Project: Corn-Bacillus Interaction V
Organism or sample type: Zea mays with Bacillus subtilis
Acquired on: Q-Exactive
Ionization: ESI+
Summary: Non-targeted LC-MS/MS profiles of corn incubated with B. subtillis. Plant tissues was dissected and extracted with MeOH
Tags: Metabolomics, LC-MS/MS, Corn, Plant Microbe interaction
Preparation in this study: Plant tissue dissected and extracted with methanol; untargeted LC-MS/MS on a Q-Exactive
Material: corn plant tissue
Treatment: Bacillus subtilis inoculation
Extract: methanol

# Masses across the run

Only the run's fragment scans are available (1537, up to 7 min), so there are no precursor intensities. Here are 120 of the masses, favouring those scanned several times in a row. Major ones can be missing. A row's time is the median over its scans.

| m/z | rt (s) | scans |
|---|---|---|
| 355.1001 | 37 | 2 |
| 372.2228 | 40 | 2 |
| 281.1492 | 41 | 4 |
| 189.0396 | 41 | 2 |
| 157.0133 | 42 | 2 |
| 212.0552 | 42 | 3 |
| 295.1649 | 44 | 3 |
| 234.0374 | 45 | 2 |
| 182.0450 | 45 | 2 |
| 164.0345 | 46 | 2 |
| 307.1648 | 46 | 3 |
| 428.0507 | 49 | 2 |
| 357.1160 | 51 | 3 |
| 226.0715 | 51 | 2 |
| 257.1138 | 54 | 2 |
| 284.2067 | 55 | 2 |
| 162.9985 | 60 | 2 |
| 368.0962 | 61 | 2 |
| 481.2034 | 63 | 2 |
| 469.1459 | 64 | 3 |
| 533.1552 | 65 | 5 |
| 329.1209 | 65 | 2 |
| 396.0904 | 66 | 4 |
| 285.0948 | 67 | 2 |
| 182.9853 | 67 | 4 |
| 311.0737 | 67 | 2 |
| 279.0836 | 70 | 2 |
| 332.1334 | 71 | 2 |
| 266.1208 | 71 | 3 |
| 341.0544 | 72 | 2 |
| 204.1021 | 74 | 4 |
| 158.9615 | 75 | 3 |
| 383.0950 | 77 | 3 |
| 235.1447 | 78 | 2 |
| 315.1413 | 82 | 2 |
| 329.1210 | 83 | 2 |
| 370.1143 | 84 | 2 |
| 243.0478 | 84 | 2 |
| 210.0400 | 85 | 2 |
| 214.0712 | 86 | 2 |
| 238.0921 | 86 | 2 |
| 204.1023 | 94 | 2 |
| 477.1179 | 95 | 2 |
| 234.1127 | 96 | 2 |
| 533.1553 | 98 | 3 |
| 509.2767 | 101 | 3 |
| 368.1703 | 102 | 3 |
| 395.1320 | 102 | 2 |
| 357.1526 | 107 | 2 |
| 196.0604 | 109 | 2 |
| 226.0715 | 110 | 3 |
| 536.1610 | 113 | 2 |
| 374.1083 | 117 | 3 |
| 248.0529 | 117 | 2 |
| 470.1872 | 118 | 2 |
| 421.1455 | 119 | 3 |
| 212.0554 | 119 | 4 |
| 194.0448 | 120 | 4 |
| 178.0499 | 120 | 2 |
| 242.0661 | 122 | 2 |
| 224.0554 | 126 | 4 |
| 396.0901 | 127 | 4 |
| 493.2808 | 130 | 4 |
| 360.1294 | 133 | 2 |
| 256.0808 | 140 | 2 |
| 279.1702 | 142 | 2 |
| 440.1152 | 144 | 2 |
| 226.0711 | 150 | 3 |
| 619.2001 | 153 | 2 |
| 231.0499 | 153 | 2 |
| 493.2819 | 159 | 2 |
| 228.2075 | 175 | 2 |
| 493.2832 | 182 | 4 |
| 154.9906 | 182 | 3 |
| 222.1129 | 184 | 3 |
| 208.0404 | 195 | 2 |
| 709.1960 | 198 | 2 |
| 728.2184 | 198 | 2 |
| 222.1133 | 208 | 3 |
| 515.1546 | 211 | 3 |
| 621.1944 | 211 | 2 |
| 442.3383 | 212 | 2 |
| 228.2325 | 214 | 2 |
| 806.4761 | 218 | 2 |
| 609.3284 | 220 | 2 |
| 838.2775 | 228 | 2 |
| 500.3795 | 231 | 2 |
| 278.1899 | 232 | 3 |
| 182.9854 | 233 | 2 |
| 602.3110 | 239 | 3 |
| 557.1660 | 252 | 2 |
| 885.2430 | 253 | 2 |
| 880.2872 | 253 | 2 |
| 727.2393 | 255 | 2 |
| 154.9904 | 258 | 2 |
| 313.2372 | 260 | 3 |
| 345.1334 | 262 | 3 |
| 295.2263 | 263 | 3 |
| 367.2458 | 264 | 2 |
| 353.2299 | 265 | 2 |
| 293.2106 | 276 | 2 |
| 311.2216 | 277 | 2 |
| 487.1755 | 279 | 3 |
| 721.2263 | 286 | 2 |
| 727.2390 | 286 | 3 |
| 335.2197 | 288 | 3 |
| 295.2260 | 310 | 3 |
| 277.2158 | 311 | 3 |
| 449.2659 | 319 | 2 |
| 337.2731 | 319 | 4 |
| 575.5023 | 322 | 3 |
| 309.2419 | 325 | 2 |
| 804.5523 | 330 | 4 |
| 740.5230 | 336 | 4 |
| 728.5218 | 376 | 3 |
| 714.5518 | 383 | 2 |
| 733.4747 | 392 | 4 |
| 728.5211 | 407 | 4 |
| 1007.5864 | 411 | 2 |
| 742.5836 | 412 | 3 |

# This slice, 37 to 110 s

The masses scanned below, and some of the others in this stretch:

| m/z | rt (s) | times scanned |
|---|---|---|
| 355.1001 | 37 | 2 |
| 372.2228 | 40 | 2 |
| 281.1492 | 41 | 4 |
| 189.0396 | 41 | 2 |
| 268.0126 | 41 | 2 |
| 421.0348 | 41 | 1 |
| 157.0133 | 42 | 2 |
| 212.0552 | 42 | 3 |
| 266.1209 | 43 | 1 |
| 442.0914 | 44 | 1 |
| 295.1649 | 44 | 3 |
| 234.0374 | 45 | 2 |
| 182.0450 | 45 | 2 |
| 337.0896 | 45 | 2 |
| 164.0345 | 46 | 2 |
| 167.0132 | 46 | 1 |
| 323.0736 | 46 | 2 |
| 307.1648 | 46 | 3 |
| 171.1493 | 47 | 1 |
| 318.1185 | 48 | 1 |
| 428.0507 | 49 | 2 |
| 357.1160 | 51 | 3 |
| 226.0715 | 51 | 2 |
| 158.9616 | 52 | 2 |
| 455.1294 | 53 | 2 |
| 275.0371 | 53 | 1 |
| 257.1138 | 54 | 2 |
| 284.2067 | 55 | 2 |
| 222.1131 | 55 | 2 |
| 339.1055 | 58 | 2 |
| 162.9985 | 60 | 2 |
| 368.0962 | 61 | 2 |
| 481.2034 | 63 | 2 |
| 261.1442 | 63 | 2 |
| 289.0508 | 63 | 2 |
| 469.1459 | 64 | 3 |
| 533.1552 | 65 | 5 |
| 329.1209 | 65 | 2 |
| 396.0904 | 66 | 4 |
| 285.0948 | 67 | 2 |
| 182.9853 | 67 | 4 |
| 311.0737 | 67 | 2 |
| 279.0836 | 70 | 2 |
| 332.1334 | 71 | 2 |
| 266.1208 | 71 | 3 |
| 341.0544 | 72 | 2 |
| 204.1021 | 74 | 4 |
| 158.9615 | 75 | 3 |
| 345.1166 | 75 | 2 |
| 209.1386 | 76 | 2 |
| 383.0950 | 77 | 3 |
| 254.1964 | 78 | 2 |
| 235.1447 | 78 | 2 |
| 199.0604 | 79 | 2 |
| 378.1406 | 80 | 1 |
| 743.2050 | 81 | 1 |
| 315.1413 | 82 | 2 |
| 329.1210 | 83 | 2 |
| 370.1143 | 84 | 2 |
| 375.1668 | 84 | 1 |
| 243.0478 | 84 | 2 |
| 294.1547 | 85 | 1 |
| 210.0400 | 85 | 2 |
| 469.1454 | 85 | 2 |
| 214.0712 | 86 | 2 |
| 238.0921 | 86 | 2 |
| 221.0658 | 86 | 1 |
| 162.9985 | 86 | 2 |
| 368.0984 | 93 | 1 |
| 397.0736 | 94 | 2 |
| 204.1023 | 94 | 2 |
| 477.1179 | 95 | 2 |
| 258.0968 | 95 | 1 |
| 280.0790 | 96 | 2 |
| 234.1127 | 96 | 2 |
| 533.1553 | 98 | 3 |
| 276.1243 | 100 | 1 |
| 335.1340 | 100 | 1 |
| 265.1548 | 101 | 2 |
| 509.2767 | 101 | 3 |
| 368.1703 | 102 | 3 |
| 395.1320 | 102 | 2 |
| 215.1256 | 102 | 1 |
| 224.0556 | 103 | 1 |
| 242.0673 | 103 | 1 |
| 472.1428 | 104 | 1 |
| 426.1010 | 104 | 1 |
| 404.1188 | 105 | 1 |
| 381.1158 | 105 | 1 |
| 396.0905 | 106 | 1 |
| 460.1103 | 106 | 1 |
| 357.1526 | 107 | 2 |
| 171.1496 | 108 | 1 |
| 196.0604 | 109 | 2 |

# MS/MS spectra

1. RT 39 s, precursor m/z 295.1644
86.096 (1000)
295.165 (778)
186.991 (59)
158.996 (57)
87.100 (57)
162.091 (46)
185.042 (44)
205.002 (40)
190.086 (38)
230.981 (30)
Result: [M+H]+ of C15H22N2O4; a weak lead is H-Leu-Tyr-OH, CC(C)CC(N)C(=O)NC(Cc1ccc(O)cc1)C(=O)O or something close to it. This scan alone may not settle the call.
Chance of each structure for C15H22N2O4 [M+H]+:
  H-Leu-Tyr-OH, CC(C)CC(N)C(=O)NC(Cc1ccc(O)cc1)C(=O)O (0.11)
  Ile-Tyr, CCC(C)C(N)C(=O)NC(Cc1ccc(O)cc1)C(=O)O (0.08)
  other (0.81)
Peak assignments:
  86.096 = C5H12N+
  162.091 = C10H12NO+
  295.165 = precursor

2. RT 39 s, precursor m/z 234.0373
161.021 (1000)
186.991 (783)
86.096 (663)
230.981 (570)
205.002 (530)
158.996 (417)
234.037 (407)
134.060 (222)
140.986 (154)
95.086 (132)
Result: Composition C9H9NNaO5+; not identified further. Another ion of the same compound would help confirm this. Much of the strong signal is not assigned to this ion.

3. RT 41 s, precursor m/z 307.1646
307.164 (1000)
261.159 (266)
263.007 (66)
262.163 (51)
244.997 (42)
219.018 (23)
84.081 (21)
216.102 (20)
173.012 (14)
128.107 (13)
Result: Likely calcium adduct ion: CaC10H27N4O4+.

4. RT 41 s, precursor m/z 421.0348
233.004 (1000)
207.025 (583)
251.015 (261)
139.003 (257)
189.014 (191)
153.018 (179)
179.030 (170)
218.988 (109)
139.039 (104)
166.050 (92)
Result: Ranked ion formulas (unconfirmed): C17H13N2O9S+, score 0.30. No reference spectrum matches.

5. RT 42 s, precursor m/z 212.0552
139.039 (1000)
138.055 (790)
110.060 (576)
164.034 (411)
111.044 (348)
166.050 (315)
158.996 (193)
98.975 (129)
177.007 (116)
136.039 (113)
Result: [M+H]+ of C9H9NO5, probably DIMBOA, COc1ccc2c(c1)OC(O)C(=O)N2O.
Chance of each structure for C9H9NO5 [M+H]+:
  DIMBOA, COc1ccc2c(c1)OC(O)C(=O)N2O (0.72)
  2,5-dihydroxy-7-methoxy-4H-1,4-benzoxazin-3-one, COc1cc(O)c2c(c1)OC(O)C(=O)N2 (0.03)
  other (0.25)
Peak assignments:
  110.060 = C6H8NO+
  111.044 = C6H7O2+
  136.039 = C7H6NO2+ (loss of C2H4O3)
  138.055 = C7H8NO2+ (loss of C2H2O3)
  139.039 = C7H7O3+ (loss of C2H3NO2)
  164.034 = C8H6NO3+ (loss of CH4O2)
  166.050 = C8H8NO3+ (loss of CH2O2)

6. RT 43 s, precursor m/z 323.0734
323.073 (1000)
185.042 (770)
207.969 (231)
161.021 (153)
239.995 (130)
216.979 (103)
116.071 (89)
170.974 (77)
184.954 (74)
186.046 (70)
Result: C13H16NaO8+; most likely C13H16O8 as [M+Na]+. No structure assigned.
Peak assignments:
  161.021 = C7H6NaO3+
  185.042 = C6H10NaO5+
  323.073 = precursor

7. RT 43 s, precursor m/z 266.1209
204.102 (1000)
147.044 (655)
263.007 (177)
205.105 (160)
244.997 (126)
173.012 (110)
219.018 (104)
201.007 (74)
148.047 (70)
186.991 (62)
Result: Ranked ion formulas (unconfirmed): C14H20NO2S+, score 0.44. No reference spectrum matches.

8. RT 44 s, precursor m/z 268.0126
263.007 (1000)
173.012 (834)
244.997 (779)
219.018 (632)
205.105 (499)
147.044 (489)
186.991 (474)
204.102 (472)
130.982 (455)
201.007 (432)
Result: No confident formula. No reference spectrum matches.

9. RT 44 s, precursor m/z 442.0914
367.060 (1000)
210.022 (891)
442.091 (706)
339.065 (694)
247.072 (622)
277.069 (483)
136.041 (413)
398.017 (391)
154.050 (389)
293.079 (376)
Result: Losses from the precursor: C2H5NO2 to 367.060. Ranked ion formulas (unconfirmed): C17H20N3O9S+, score 0.34. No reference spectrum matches.

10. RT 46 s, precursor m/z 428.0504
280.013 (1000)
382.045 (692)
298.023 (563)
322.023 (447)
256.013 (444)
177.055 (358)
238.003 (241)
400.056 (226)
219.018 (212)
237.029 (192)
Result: Reads as metal adduct ion.

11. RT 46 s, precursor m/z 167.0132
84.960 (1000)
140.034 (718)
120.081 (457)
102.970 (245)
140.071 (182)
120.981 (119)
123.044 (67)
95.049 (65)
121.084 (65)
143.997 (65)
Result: Likely calcium adduct ion: CaC5H7N2O2+.

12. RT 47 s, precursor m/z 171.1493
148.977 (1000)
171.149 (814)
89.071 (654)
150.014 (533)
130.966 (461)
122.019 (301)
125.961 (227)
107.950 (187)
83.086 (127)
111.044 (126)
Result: Ion formula probably C9H19N2O+. Much of the strong signal is not assigned to this ion.

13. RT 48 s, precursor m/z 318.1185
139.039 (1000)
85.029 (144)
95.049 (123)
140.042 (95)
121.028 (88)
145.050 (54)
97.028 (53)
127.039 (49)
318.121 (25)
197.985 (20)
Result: Appears at about the same time as scan 6, and together they fit one molecule, C13H16O8, as [M+Na]+ there and [M+NH4]+ here. [M+NH4]+ of C13H16O8; a weak lead is Benzoic acid + 1O, O-Hex, O=C(O)c1ccc(OC2OC(CO)C(O)C(O)C2O)cc1 or something close to it. Class: Organooxygen compounds.
Chance of each structure for C13H16O8 [M+NH4]+:
  Benzoic acid + 1O, O-Hex, O=C(O)c1ccc(OC2OC(CO)C(O)C(O)C2O)cc1 (0.14)
  glucosyl salicylate, O=C(OC1OC(CO)C(O)C(O)C1O)c1ccccc1O (0.04)
  1-(4-Hydroxybenzoyl)glucose, O=C(OC1OC(CO)C(O)C(O)C1O)c1ccc(O)cc1 (0.04)
  other (0.78)
Peak assignments:
  85.029 = C4H5O2+
  95.049 = C6H7O+
  97.028 = C5H5O2+
  121.028 = C7H5O2+
  127.039 = C6H7O3+
  139.039 = C7H7O3+
  145.050 = C6H9O4+
  318.121 = precursor

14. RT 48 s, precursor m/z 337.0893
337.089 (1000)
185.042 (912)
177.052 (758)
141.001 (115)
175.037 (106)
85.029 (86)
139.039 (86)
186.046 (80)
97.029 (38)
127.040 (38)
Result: C14H18NaO8+; most likely C14H18O8 as [M+Na]+. No structure assigned.
Peak assignments:
  85.029 = C4H5O2+
  97.029 = C5H5O2+
  139.039 = C7H7O3+
  175.037 = C8H8NaO3+
  177.052 = C8H10NaO3+
  185.042 = C6H10NaO5+
  337.089 = precursor

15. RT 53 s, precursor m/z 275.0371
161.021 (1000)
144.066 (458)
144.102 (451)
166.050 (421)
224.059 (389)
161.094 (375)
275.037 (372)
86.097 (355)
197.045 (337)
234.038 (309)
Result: No confident formula. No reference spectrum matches.

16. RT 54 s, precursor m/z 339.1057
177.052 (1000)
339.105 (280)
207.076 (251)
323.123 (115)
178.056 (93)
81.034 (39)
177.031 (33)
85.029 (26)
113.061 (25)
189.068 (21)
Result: C14H20NaO8+; most likely C14H20O8 as [M+Na]+. No structure assigned.
Chance of each structure for C14H20O8 [M+Na]+:
  CC(C)=C1OC(C)=C(OC2OC(CO)C(O)C(O)C2O)C1=O (0.10)
  other (0.90)
Peak assignments:
  177.052 = C8H10NaO3+
  339.105 = precursor

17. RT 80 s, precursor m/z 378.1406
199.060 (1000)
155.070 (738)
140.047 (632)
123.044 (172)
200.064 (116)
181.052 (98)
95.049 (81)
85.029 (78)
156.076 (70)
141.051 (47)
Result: [M+NH4]+ of C15H20O10: Glucosyringic acid, COc1cc(C(=O)O)cc(OC)c1OC1OC(CO)C(O)C(O)C1O, or an isomer much like it. Class: Tannins.
Chance of each structure for C15H20O10 [M+NH4]+:
  Glucosyringic acid, COc1cc(C(=O)O)cc(OC)c1OC1OC(CO)C(O)C(O)C1O (0.40)
  Benzoic acid + 1O, 2MeO, O-Hex, COc1cc(C(=O)OC2OC(CO)C(O)C(O)C2O)cc(OC)c1O (0.12)
  other (0.48)
Peak assignments:
  85.029 = C4H5O2+
  95.049 = C6H7O+
  123.044 = C7H7O2+
  140.047 = C7H8O3+•
  155.070 = C8H11O3+
  199.060 = C9H11O5+

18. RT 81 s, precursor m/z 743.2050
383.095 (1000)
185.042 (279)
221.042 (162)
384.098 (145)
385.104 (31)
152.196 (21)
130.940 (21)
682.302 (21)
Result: Elutes with scan 17, and the two masses fit one molecule, C15H20O10, as [M+NH4]+ there and [2M+Na]+ here. The ion is then C30H40NaO20+.
Peak assignments:
  185.042 = C6H10NaO5+
  221.042 = C9H10NaO5+

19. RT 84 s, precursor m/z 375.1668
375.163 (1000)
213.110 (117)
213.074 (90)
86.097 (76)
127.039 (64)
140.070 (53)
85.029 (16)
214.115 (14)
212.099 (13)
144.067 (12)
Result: Small ions: 127.039 C6H7O3+, 86.097 C5H12N+, 85.029 C4H5O2+. Often a marker: 86.097 (leucine or isoleucine immonium); isomers are possible. No confident formula. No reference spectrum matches.

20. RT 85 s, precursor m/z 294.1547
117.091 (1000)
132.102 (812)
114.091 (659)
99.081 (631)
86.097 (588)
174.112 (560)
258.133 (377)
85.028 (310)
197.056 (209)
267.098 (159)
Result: Composition C12H24NO7+; not identified further.
Peak assignments:
  85.028 = C4H5O2+
  86.097 = C5H12N+
  99.081 = C6H11O+
  114.091 = C6H12NO+
  117.091 = C6H13O2+
  132.102 = C6H14NO2+
  174.112 = C8H16NO3+
  258.133 = C12H20NO5+ (loss of 2 H2O)

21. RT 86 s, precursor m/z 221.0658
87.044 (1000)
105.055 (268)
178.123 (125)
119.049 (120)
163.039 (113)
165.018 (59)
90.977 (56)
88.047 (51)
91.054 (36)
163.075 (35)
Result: Composition C8H13O7+; not identified further. Another ion of the same compound would help confirm this.
Peak assignments:
  87.044 = C4H7O2+
  105.055 = C4H9O3+

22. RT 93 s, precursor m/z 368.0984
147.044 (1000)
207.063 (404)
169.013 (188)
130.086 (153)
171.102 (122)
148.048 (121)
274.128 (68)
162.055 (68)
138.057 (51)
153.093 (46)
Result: Small ions: 171.102 C9H15O3+, 130.086 C6H12NO2+. No confident formula. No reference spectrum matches.

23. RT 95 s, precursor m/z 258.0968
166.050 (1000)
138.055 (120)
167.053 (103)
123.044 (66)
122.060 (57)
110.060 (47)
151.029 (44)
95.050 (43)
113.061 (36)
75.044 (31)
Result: C11H16NO6+; most likely C11H15NO6 as [M+H]+. No structure assigned. Class: Carboxylic acids and derivatives.
Peak assignments:
  110.060 = C6H8NO+
  122.060 = C7H8NO+
  123.044 = C7H7O2+
  138.055 = C7H8NO2+
  166.050 = C8H8NO3+ (loss of C3H8O3)

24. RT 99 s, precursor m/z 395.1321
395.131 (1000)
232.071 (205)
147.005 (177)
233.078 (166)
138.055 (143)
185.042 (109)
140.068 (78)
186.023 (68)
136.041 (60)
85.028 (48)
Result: [M+Na]+ of C17H24O9; a weak lead is Syringin, COc1cc(C=CCO)cc(OC)c1OC1OC(CO)C(O)C(O)C1O or something close to it.
Chance of each structure for C17H24O9 [M+Na]+:
  Syringin, COc1cc(C=CCO)cc(OC)c1OC1OC(CO)C(O)C(O)C1O (0.35)
  COc1cc(C=CCO)cc(CO)c1OC1OC(CO)C(O)C(O)C1O (0.06)
  other (0.59)
Peak assignments:
  85.028 = C4H5O2+
  147.005 = C6H4NaO3+
  185.042 = C6H10NaO5+
  232.071 = C11H13NaO4+•
  233.078 = C11H14NaO4+
  395.131 = precursor

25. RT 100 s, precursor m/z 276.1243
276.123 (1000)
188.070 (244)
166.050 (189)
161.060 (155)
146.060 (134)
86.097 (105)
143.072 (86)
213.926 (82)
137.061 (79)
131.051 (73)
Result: Ion formula probably C15H18NO4+. This scan alone may not settle the call.
Peak assignments:
  86.097 = C5H12N+
  143.072 = C10H9N+•
  146.060 = C9H8NO+
  161.060 = C10H9O2+
  166.050 = C8H8NO3+
  188.070 = C11H10NO2+ (loss of C4H8O2)
  276.123 = precursor

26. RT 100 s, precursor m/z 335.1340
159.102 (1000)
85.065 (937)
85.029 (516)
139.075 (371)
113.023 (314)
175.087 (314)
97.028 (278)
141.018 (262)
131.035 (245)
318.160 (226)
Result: Composition C14H23O9+; not identified further.
Peak assignments:
  85.029 = C4H5O2+
  85.065 = C5H9O+
  97.028 = C5H5O2+
  113.023 = C5H5O3+
  139.075 = C8H11O2+
  141.018 = C6H5O4+
  159.102 = C8H15O3+

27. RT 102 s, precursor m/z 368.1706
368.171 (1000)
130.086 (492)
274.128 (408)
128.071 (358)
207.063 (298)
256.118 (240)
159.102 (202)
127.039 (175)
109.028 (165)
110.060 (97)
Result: Ion formula probably C18H26NO7+. This scan alone may not settle the call.
Peak assignments:
  109.028 = C6H5O2+
  110.060 = C6H8NO+
  127.039 = C6H7O3+
  128.071 = C6H10NO2+
  130.086 = C6H12NO2+
  159.102 = C8H15O3+
  256.118 = C12H18NO5+
  274.128 = C12H20NO6+ (loss of C6H6O)
  368.171 = precursor

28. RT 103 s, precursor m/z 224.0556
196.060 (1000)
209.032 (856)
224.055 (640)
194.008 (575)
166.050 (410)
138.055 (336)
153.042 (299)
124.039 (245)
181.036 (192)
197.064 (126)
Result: C10H10NO5+; most likely C10H9NO5 as [M+H]+. No structure assigned.
Peak assignments:
  124.039 = C6H6NO2+
  138.055 = C7H8NO2+ (loss of C3H2O3)
  153.042 = C7H7NO3+•
  166.050 = C8H8NO3+ (loss of C2H2O2)
  196.060 = C9H10NO4+ (loss of CO)
  209.032 = C9H7NO5+•
  224.055 = precursor

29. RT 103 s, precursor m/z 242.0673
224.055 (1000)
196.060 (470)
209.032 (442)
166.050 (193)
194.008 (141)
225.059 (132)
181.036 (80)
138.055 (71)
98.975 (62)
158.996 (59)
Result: Ion formula probably C10H12NO6+.
Chance of each structure for C10H11NO6 [M+H]+:
  2,4-Dihydroxy-7,8-dimethoxy-2H-1,4-benzoxazin-3(4H)-one, COc1ccc2c(c1OC)OC(O)C(=O)N2O (0.26)
  6-amino-4,7-dimethoxy-1,3-benzodioxole-5-carboxylic acid, COc1c(N)c(C(=O)O)c(OC)c2c1OCO2 (0.09)
  2,4-Dihydroxy-6,7-dimethoxy-2H-1,4-benzoxazin-3(4H)-one, COc1cc2c(cc1OC)N(O)C(=O)C(O)O2 (0.03)
  other (0.62)
Peak assignments:
  138.055 = C7H8NO2+
  166.050 = C8H8NO3+ (loss of C2H4O3)
  196.060 = C9H10NO4+ (loss of CH2O2)
  209.032 = C9H7NO5+•
  224.055 = C10H10NO5+ (loss of H2O)

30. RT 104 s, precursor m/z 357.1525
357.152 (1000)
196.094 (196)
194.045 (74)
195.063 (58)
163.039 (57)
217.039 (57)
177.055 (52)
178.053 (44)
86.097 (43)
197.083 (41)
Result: Small ions: 86.097 C5H12N+. Often a marker: 86.097 (leucine or isoleucine immonium); isomers are possible. No confident formula. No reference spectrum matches.

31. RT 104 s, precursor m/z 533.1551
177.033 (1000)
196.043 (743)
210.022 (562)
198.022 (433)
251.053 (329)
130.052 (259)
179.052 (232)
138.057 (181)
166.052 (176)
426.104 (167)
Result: C20H29N4O11S+; most likely C20H28N4O11S as [M+H]+. No structure assigned. Class: Carboxylic acids and derivatives.
Peak assignments:
  179.052 = C10H11OS+
  196.043 = C9H10NO2S+
  198.022 = C8H8NO3S+
  210.022 = C9H8NO3S+
  251.053 = C16H11OS+
  426.104 = C18H20NO11+

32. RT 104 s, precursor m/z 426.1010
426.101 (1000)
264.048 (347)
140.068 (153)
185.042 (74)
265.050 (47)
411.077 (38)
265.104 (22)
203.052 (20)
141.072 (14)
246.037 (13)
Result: C16H21NNaO11+; most likely C16H21NO11 as [M+Na]+. No structure assigned.
Chance of each structure for C16H21NO11 [M+Na]+:
  COc1ccc2c(c1OC)OC(OC1OC(CO)C(O)C(O)C1O)C(=O)N2O (0.13)
  other (0.87)
Peak assignments:
  140.068 = C5H11NNaO2+
  185.042 = C6H10NaO5+
  203.052 = C6H12NaO6+
  264.048 = C10H11NNaO6+
  265.104 = C12H18NaO5+
  411.077 = C15H18NNaO11+•
  426.101 = precursor

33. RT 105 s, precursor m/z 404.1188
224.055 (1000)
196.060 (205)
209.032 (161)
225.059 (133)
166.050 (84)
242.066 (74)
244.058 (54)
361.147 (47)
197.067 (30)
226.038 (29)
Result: Elutes with scan 32, and the two masses fit one molecule, C16H21NO11, as [M+Na]+ there and [M+H]+ here. So this ion is probably C16H22NO11+.
Peak assignments:
  166.050 = C8H8NO3+
  196.060 = C9H10NO4+
  209.032 = C9H7NO5+•
  224.055 = C10H10NO5+
  242.066 = C10H12NO6+

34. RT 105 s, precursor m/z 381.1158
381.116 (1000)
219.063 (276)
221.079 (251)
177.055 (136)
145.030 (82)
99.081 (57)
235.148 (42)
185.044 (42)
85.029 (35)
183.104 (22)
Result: C16H22NaO9+; most likely C16H22O9 as [M+Na]+. No structure assigned.
Peak assignments:
  85.029 = C4H5O2+
  99.081 = C6H11O+
  177.055 = C10H9O3+
  185.044 = C8H9O5+
  219.063 = C10H12NaO4+
  221.079 = C10H14NaO4+
  381.116 = precursor

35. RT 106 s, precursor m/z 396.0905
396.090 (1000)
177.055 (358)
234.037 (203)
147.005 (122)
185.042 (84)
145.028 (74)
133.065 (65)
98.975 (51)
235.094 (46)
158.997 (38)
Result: [M+Na]+ of C15H19NO10; a weak lead is DIMBOA + O-Hex, COc1ccc2c(c1)OC(OC1OC(CO)C(O)C(O)C1O)C(=O)N2O or something close to it. This scan alone may not settle the call.
Peak assignments:
  133.065 = C9H9O+
  145.028 = C9H5O2+
  147.005 = C6H4NaO3+
  177.055 = C10H9O3+
  185.042 = C6H10NaO5+
  234.037 = C9H9NNaO5+
  235.094 = C11H16NaO4+
  396.090 = precursor

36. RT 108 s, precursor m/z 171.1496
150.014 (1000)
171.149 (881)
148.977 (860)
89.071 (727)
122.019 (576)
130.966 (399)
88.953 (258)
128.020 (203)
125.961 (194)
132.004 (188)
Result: Ion formula probably C9H19N2O+. The call may need more than this one scan. Much of the strong signal is not assigned to this ion.

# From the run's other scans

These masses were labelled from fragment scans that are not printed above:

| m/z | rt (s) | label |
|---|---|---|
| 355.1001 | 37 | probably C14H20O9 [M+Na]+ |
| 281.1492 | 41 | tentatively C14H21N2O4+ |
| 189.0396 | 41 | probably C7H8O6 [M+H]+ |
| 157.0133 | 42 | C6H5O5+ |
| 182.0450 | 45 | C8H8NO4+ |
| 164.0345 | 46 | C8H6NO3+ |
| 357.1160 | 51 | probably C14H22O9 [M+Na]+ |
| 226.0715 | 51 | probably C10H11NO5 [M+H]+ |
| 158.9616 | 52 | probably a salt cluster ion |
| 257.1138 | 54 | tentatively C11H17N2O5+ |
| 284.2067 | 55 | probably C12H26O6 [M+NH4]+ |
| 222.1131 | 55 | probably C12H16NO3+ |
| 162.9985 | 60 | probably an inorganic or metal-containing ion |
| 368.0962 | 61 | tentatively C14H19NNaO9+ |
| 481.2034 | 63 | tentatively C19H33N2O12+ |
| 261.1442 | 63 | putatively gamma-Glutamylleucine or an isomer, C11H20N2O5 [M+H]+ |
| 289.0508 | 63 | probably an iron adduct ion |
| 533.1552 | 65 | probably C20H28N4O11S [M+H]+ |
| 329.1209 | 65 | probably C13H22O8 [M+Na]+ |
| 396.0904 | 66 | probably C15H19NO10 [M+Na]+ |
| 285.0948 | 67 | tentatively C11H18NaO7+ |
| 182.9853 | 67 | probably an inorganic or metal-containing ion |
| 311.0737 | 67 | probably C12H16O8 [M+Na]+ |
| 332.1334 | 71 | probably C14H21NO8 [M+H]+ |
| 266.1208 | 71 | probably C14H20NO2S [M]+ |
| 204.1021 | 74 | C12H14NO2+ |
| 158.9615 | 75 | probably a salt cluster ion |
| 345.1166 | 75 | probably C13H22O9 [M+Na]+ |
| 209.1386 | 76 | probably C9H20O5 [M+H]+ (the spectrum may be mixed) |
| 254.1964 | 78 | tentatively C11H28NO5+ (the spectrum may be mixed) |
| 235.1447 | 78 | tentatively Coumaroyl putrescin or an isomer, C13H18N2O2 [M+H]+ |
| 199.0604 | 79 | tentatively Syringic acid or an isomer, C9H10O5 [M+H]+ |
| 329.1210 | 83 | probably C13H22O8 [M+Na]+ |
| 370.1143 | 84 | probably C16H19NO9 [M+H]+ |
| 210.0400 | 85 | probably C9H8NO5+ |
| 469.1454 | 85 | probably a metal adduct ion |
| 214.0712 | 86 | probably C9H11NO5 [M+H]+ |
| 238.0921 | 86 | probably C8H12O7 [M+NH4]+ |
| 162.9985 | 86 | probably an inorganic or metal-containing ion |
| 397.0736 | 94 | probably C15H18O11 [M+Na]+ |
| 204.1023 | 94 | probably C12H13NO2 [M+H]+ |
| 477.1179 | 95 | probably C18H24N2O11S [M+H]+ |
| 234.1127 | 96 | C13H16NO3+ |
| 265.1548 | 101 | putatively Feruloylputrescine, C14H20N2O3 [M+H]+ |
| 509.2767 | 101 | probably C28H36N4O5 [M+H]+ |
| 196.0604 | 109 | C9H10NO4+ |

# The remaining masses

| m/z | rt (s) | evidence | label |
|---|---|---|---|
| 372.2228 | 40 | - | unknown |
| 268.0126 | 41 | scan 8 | unknown |
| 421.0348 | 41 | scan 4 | unknown |
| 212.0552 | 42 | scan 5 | likely DIMBOA, C9H9NO5 [M+H]+ |
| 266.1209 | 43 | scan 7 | unknown |
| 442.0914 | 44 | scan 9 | unknown |
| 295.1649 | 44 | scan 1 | tentatively H-Leu-Tyr-OH or an isomer, C15H22N2O4 [M+H]+ |
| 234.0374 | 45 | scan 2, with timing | probably [M+Na]+ of the molecule that gives 212.0552 (likely DIMBOA) |
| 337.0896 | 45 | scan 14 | probably C14H18O8 [M+Na]+ |
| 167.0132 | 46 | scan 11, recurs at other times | probably a calcium adduct ion (perhaps background, or a peak's tail) |
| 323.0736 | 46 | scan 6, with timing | probably [M+Na]+ of the molecule that gives 318.1185 (tentatively Benzoic acid + 1O, O-Hex or an isomer) |
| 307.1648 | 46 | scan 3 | probably a calcium adduct ion |
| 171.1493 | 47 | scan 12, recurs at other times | tentatively C9H19N2O+ (the spectrum may be mixed) (perhaps background, or a peak's tail) |
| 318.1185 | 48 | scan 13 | tentatively Benzoic acid + 1O, O-Hex or an isomer, C13H16O8 [M+NH4]+ |
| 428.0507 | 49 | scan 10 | probably a metal adduct ion |
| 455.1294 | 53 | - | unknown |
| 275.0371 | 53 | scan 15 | unknown |
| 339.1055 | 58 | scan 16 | probably C14H20O8 [M+Na]+ |
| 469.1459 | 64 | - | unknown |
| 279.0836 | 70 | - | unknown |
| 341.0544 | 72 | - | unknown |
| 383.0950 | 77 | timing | probably [M+Na]+ of the molecule that gives 378.1406 (Glucosyringic acid or an isomer) |
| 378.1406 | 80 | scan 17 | Glucosyringic acid or an isomer, C15H20O10 [M+NH4]+ |
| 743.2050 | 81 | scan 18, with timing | probably [2M+Na]+ of the molecule that gives 378.1406 (Glucosyringic acid or an isomer) |
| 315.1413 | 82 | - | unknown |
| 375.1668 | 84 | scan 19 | unknown |
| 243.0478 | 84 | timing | probably [M+Na]+ of the molecule that gives 238.0921 (C8H12O7) |
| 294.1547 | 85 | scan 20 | C12H24NO7+ |
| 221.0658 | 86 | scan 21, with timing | probably [M+H]+ of the molecule that gives 238.0921 (C8H12O7) |
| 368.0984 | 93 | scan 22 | unknown |
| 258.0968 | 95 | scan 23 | probably C11H15NO6 [M+H]+ |
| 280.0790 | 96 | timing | probably [M+Na]+ of the molecule that gives 258.0968 (C11H15NO6) |
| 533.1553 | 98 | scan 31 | probably C20H28N4O11S [M+H]+ |
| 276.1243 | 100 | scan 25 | tentatively C15H18NO4+ |
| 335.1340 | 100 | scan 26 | C14H23O9+ |
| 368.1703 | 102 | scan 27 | tentatively C18H26NO7+ |
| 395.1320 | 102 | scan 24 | tentatively Syringin or an isomer, C17H24O9 [M+Na]+ |
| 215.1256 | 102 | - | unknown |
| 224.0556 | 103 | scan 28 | probably C10H9NO5 [M+H]+ |
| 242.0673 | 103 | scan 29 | tentatively C10H12NO6+ |
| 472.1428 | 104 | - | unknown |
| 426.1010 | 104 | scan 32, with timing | probably [M+Na]+ of the molecule that gives 404.1188 (C16H21NO11) |
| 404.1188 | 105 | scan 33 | probably C16H21NO11 [M+H]+ |
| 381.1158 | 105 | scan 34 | probably C16H22O9 [M+Na]+ |
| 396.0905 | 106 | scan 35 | tentatively DIMBOA + O-Hex or an isomer, C15H19NO10 [M+Na]+ |
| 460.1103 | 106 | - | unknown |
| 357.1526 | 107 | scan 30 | unknown |
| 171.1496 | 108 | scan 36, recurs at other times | tentatively C9H19N2O+ (the spectrum may be mixed) (perhaps background, or a peak's tail) |

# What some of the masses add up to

- At 42 s, 2 masses probably come from one molecule, likely DIMBOA (C9H9NO5): 212.0552 [M+H]+ and 234.0374 [M+Na]+.
- At 48 s, 2 masses probably come from one molecule, tentatively Benzoic acid + 1O, O-Hex or an isomer (C13H16O8): 318.1185 [M+NH4]+ and 323.0736 [M+Na]+.
- At 80 s, 3 masses probably come from one molecule, Glucosyringic acid or an isomer (C15H20O10): 378.1406 [M+NH4]+, 383.0950 [M+Na]+ and 743.2050 [2M+Na]+.
- At 86 s, 3 masses probably come from one molecule, C8H12O7: 238.0921 [M+NH4]+, 221.0658 [M+H]+ and 243.0478 [M+Na]+.
- At 95 s, 2 masses probably come from one molecule, C11H15NO6: 258.0968 [M+H]+ and 280.0790 [M+Na]+.
- At 105 s, 2 masses probably come from one molecule, C16H21NO11: 404.1188 [M+H]+ and 426.1010 [M+Na]+.